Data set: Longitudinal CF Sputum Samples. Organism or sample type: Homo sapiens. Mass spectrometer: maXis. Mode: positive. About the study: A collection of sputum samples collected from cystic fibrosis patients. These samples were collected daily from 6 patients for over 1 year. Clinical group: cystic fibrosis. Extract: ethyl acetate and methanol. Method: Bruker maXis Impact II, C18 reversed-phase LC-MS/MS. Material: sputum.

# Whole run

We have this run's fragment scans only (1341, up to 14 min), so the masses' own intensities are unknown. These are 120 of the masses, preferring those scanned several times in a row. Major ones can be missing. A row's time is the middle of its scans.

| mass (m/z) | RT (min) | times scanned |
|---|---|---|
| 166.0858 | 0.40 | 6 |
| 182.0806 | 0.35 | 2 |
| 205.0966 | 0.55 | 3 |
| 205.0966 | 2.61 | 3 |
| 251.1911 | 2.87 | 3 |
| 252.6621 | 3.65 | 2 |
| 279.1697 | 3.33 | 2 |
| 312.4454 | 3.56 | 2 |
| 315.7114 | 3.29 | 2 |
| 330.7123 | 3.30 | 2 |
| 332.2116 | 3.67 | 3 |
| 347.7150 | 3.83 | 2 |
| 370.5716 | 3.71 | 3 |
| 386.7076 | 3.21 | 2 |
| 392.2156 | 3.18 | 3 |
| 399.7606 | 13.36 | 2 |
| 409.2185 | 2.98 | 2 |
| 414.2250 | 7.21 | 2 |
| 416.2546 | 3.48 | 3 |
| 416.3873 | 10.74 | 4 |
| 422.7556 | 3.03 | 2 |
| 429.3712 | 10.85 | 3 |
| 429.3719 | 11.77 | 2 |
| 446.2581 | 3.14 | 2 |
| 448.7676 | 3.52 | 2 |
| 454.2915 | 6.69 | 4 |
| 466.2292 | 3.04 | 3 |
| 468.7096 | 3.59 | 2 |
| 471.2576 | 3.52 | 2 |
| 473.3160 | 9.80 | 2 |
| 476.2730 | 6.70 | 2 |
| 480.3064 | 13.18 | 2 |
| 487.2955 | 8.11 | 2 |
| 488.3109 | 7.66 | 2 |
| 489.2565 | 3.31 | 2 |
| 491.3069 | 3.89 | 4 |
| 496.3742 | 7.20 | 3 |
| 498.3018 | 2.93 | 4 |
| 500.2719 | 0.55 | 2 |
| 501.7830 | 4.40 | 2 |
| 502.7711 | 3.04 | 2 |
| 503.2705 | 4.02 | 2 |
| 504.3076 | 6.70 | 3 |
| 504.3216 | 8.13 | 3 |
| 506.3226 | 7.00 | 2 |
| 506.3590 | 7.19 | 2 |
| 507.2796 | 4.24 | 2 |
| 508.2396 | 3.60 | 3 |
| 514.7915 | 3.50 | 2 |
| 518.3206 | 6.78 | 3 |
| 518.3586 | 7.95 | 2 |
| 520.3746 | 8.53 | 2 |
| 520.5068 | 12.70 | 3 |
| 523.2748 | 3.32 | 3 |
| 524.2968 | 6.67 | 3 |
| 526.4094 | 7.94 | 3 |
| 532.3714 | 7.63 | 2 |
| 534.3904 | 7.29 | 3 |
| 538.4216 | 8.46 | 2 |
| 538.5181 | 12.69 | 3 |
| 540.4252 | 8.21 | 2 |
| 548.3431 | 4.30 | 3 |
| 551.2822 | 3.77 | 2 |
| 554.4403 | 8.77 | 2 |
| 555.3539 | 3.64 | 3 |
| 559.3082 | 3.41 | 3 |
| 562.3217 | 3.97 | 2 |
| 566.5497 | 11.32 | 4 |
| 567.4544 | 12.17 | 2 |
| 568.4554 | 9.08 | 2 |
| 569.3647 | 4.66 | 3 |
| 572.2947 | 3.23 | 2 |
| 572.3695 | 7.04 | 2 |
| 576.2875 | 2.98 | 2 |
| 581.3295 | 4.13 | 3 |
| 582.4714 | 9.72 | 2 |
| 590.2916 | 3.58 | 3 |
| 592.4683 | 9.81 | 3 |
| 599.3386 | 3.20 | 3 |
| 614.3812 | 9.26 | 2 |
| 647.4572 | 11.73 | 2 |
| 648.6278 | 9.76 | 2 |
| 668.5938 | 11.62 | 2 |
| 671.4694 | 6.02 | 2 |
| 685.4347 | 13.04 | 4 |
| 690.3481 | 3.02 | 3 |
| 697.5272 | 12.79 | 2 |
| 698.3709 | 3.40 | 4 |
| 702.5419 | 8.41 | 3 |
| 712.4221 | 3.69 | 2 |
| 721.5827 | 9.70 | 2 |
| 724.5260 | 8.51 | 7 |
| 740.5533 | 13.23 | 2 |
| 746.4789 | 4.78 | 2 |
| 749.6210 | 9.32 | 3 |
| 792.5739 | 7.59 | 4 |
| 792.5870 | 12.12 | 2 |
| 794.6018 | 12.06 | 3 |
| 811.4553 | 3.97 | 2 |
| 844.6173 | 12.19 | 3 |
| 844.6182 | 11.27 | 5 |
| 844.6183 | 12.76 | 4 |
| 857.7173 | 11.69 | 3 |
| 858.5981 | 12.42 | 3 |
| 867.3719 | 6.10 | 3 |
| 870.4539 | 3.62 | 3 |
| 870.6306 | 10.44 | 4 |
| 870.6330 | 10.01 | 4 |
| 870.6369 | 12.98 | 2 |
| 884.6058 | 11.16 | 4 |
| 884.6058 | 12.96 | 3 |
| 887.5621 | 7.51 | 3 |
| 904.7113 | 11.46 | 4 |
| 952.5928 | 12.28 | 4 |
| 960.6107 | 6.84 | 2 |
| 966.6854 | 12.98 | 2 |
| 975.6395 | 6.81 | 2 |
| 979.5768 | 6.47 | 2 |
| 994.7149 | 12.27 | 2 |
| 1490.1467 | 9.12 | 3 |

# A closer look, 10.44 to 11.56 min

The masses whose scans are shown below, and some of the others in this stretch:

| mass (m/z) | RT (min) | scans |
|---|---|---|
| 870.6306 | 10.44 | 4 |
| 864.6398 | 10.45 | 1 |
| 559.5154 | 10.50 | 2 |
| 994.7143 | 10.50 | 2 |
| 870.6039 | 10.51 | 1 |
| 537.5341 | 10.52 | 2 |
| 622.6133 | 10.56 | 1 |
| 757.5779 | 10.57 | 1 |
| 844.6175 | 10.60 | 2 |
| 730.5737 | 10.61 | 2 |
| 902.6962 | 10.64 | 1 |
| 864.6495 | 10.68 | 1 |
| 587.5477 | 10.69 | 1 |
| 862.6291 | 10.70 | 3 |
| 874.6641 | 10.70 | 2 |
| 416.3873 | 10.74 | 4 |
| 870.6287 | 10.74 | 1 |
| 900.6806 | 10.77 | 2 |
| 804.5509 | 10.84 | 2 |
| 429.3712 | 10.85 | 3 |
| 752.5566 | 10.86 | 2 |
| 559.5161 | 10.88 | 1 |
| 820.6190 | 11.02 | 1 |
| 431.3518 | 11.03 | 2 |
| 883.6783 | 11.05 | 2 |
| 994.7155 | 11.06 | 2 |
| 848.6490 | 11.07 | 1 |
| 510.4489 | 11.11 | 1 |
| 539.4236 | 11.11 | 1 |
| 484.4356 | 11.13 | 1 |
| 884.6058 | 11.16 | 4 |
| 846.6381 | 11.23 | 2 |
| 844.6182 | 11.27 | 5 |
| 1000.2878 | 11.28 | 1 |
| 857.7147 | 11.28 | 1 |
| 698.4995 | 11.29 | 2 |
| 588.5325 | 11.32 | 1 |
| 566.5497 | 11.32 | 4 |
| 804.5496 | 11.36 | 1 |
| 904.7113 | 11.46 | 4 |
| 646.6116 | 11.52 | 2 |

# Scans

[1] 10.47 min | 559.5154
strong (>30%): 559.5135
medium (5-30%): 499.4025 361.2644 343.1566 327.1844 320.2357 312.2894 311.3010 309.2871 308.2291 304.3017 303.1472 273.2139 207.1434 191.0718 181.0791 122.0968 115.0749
Ion formula probably C34H68N2NaO2+. Another ion of the same compound would help confirm this.

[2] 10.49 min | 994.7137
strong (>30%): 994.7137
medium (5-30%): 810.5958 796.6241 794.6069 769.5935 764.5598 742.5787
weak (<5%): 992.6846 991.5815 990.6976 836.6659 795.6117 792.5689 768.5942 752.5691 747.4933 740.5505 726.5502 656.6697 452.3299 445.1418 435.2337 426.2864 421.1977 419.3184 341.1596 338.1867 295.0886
Ion formula C54H101NNaO13+; adduct and structure open. (p = 0.94) Class: Sphingolipids. Another ion of the same compound would help confirm this.

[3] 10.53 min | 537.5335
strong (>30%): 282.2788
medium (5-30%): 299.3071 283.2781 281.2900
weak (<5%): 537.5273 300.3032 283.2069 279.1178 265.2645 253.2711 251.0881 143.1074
Ion C34H69N2O2+, likely [M+H]+ of C34H68N2O2; structure open. A better scan would help confirm this. (p = 0.93).
Candidates for C34H68N2O2 [M+H]+, with the chance of each:
- N-[2-(hexadecanoylamino)ethyl]hexadecanamide, CCCCCCCCCCCCCCCC(=O)NCCNC(=O)CCCCCCCCCCCCCCC 0.45
- none of these 0.55

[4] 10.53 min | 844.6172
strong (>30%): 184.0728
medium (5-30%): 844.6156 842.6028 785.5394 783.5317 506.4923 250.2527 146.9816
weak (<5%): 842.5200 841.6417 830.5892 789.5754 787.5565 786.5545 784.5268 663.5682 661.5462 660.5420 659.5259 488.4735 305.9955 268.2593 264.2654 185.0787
Ion formula probably C48H88NNaO7P+. (p = 0.89) Class: Glycerophospholipids.

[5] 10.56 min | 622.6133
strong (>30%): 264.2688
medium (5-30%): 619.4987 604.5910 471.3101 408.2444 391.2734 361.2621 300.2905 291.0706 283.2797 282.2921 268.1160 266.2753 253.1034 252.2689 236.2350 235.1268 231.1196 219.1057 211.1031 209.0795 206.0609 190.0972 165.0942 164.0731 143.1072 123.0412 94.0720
Probably Cer 40:1;O2, C40H79NO3, as [M+H]+. (p = 0.74)

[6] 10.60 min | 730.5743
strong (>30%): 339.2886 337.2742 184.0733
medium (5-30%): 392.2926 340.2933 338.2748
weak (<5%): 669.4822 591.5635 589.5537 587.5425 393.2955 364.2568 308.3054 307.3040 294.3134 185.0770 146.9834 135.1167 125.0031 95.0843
Ion formula C41H81NO7P+; adduct and structure open. (p = 1.00) Class: Glycerophospholipids.

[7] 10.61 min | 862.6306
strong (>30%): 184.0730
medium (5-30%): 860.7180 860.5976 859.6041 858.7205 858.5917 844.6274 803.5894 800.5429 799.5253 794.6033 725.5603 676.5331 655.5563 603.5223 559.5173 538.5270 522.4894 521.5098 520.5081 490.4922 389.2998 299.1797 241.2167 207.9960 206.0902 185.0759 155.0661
Fragment formulas: 725.5603 C46H78O4P+, 520.5081 C34H66NO2+. [M+H]+ of PC 42:6, C50H88NO8P (rule-based lipid annotation).

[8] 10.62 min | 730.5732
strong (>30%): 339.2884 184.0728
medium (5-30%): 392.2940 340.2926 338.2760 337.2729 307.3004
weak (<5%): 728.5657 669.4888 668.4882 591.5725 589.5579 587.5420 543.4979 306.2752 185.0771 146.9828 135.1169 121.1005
Ion formula C41H81NO7P+; adduct and structure open. (p = 1.00) Class: Glycerophospholipids.

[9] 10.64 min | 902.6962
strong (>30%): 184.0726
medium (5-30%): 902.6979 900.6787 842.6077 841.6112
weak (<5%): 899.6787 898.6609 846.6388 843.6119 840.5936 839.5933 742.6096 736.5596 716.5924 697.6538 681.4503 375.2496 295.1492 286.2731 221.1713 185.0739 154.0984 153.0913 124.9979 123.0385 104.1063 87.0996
Ion formula probably C54H97NO7P+. (p = 0.67)

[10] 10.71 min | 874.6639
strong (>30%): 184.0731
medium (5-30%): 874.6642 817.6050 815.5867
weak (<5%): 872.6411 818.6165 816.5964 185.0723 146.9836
Ion C52H93NO7P+, likely [M+H]+ of C52H92NO7P; structure open. A better scan would help confirm this. (p = 0.73)

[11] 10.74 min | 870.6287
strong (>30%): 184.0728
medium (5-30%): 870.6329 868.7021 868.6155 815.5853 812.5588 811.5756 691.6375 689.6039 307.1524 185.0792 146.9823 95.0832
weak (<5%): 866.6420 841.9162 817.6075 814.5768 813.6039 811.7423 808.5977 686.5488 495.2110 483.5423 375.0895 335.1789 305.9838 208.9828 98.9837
Ion formula probably C50H90NNaO7P+. Another ion of the same compound would help confirm this. (p = 0.75)

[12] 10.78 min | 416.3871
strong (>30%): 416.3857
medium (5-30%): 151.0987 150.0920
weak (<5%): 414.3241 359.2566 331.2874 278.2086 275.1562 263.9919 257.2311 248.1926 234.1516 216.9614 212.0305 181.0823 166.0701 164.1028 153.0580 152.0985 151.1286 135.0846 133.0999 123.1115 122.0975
Ion formula probably C28H50NO+. A better scan would help confirm this.

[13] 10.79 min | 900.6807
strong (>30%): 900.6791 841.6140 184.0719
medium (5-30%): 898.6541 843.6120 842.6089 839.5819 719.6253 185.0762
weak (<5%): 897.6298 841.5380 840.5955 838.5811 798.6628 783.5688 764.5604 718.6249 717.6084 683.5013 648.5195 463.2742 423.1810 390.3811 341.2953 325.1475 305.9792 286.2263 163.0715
Ion formula probably C54H95NO7P+. A better scan would help confirm this. (p = 0.72)

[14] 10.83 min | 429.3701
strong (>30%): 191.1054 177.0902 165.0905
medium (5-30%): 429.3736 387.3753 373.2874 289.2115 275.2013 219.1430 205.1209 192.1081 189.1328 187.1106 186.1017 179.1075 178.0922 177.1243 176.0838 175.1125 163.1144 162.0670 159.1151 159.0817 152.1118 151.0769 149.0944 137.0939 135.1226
Ion formula probably C29H49O2+. (p = 0.62)

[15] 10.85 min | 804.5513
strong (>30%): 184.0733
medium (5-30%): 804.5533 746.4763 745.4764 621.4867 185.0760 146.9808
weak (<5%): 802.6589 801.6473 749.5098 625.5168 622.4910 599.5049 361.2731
Assigned ions: 746.4763 C42H69NO8P+, 745.4764 C43H70O8P+. [M+H]+ of PC 38:7, C46H78NO8P. (p = 0.93)

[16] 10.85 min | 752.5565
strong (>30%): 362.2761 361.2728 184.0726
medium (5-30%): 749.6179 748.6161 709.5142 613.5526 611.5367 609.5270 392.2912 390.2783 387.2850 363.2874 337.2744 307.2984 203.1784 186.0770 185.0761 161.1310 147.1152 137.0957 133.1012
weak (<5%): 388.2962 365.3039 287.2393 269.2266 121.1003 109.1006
Assigned ions: 361.2728 C23H37O3+, 203.1784 C15H23+. Ion formula C43H79NO7P+; adduct and structure open. (p = 0.99) Class: Glycerophospholipids.

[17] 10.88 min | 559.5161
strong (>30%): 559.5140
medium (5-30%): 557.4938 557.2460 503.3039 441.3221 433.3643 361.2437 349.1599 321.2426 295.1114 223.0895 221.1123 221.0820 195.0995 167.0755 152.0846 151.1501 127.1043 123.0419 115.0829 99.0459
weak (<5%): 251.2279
Ion formula C34H68N2NaO2+; adduct and structure open. Another ion of the same compound would help confirm this.

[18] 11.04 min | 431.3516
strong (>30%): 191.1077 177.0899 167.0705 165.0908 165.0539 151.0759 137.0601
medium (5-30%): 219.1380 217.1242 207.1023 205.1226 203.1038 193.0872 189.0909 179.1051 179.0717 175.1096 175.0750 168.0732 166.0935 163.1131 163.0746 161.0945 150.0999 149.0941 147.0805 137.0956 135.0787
Ion formula probably C28H47O3+. (p = 0.72).
Candidates for C28H46O3 [M+H]+, with the chance of each:
- CC1=C(C)C2=C(CCC(C)(CCCC(C)CCCC(C)CCCC(C)C)O2)C(=O)C1=O 0.11
- CC(=CCC1=C(O)C(C)=C(C)C(=O)C1=O)CCCC(C)CCCC(C)CCCC(C)C 0.06
- Cc1c(O)cc2c(c1C)OC(C)(CCCC(C)CCCC(C)CCCC(C)C)CC2=O 0.05
- Cc1c(O)cc2c(c1C=O)OC(C)(CCCC(C)CCCC(C)CCCC(C)C)CC2 0.03
- none of these 0.75

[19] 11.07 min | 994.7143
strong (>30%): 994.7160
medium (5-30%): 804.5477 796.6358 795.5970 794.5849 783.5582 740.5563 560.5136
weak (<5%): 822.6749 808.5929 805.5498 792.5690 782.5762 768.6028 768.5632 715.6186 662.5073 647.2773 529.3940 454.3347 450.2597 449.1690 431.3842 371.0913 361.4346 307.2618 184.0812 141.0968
Probably Hex2Cer 42:2;O2, C54H101NO13, as [M+Na]+. Another ion of the same compound would help confirm this. (p = 0.78)

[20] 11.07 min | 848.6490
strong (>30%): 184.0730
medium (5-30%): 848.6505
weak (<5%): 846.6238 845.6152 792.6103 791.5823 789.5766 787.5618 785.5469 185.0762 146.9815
Probably PC O-42:6, C50H90NO7P, as [M+H]+. A better scan would help confirm this. (p = 0.75)

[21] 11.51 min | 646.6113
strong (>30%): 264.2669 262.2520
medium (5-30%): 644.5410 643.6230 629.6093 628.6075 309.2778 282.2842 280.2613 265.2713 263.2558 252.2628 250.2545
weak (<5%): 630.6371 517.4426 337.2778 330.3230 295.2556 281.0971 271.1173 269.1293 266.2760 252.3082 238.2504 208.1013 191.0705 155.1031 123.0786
Ion C42H80NO3+, likely [M+H]+ of C42H79NO3; structure open. (p = 0.99) Class: Sphingolipids.

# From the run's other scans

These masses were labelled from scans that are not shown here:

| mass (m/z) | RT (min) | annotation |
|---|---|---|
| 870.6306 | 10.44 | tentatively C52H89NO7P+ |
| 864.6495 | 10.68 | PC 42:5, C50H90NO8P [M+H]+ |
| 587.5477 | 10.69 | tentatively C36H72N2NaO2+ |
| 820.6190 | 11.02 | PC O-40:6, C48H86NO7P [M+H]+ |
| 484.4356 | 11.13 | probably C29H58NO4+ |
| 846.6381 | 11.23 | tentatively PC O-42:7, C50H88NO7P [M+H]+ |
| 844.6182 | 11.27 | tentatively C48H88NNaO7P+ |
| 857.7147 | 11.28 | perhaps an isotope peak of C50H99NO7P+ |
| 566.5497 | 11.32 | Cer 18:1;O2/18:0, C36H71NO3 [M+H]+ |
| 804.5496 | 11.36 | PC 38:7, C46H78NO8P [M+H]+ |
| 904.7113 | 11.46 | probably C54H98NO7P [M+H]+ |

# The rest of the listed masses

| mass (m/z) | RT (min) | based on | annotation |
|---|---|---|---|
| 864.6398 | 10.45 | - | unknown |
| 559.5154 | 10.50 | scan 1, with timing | probably [M+Na]+ of the molecule that gives 537.5341 (C34H68N2O2) |
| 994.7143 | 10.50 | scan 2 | probably C54H101NNaO13+ |
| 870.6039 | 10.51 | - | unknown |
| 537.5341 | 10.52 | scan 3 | probably C34H68N2O2 [M+H]+ |
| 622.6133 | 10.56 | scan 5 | likely Cer 40:1;O2, C40H79NO3 [M+H]+ |
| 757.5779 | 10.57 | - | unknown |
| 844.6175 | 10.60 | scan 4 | tentatively C48H88NNaO7P+ |
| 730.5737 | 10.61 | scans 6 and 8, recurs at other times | C41H81NO7P+ (perhaps background, or a peak's tail) |
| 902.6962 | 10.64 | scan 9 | tentatively C54H97NO7P+ |
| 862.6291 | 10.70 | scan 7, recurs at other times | PC 42:6, C50H88NO8P [M+H]+ (perhaps background, or a peak's tail) |
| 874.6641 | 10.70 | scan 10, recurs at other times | probably C52H92NO7P [M+H]+ (perhaps background, or a peak's tail) |
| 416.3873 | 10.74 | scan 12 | tentatively C28H50NO+ |
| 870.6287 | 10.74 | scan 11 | tentatively C50H90NNaO7P+ |
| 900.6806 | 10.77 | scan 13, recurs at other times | tentatively C54H95NO7P+ (perhaps background, or a peak's tail) |
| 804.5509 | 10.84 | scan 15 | PC 38:7, C46H78NO8P [M+H]+ |
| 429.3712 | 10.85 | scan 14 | tentatively C29H49O2+ |
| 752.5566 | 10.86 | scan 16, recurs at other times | C43H79NO7P+ (perhaps background, or a peak's tail) |
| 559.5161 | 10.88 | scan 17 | probably C34H68N2NaO2+ |
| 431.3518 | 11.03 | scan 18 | tentatively C28H47O3+ |
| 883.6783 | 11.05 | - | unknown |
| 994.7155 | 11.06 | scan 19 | likely Hex2Cer 42:2;O2, C54H101NO13 [M+Na]+ |
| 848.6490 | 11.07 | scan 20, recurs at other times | likely PC O-42:6, C50H90NO7P [M+H]+ (perhaps background, or a peak's tail) |
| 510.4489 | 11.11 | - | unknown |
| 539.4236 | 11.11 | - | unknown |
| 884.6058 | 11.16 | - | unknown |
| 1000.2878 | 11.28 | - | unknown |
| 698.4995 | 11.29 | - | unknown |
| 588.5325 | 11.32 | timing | probably [M+Na]+ of the molecule that gives 566.5497 (Cer 18:1;O2/18:0) |
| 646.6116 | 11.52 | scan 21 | probably C42H79NO3 [M+H]+ |

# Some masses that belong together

- At 10.52 min, 2 masses probably come from one molecule, C34H68N2O2: 537.5341 [M+H]+ and 559.5154 [M+Na]+.
- At 11.32 min, 2 masses probably come from one molecule, Cer 18:1;O2/18:0 (C36H71NO3): 566.5497 [M+H]+ and 588.5325 [M+Na]+.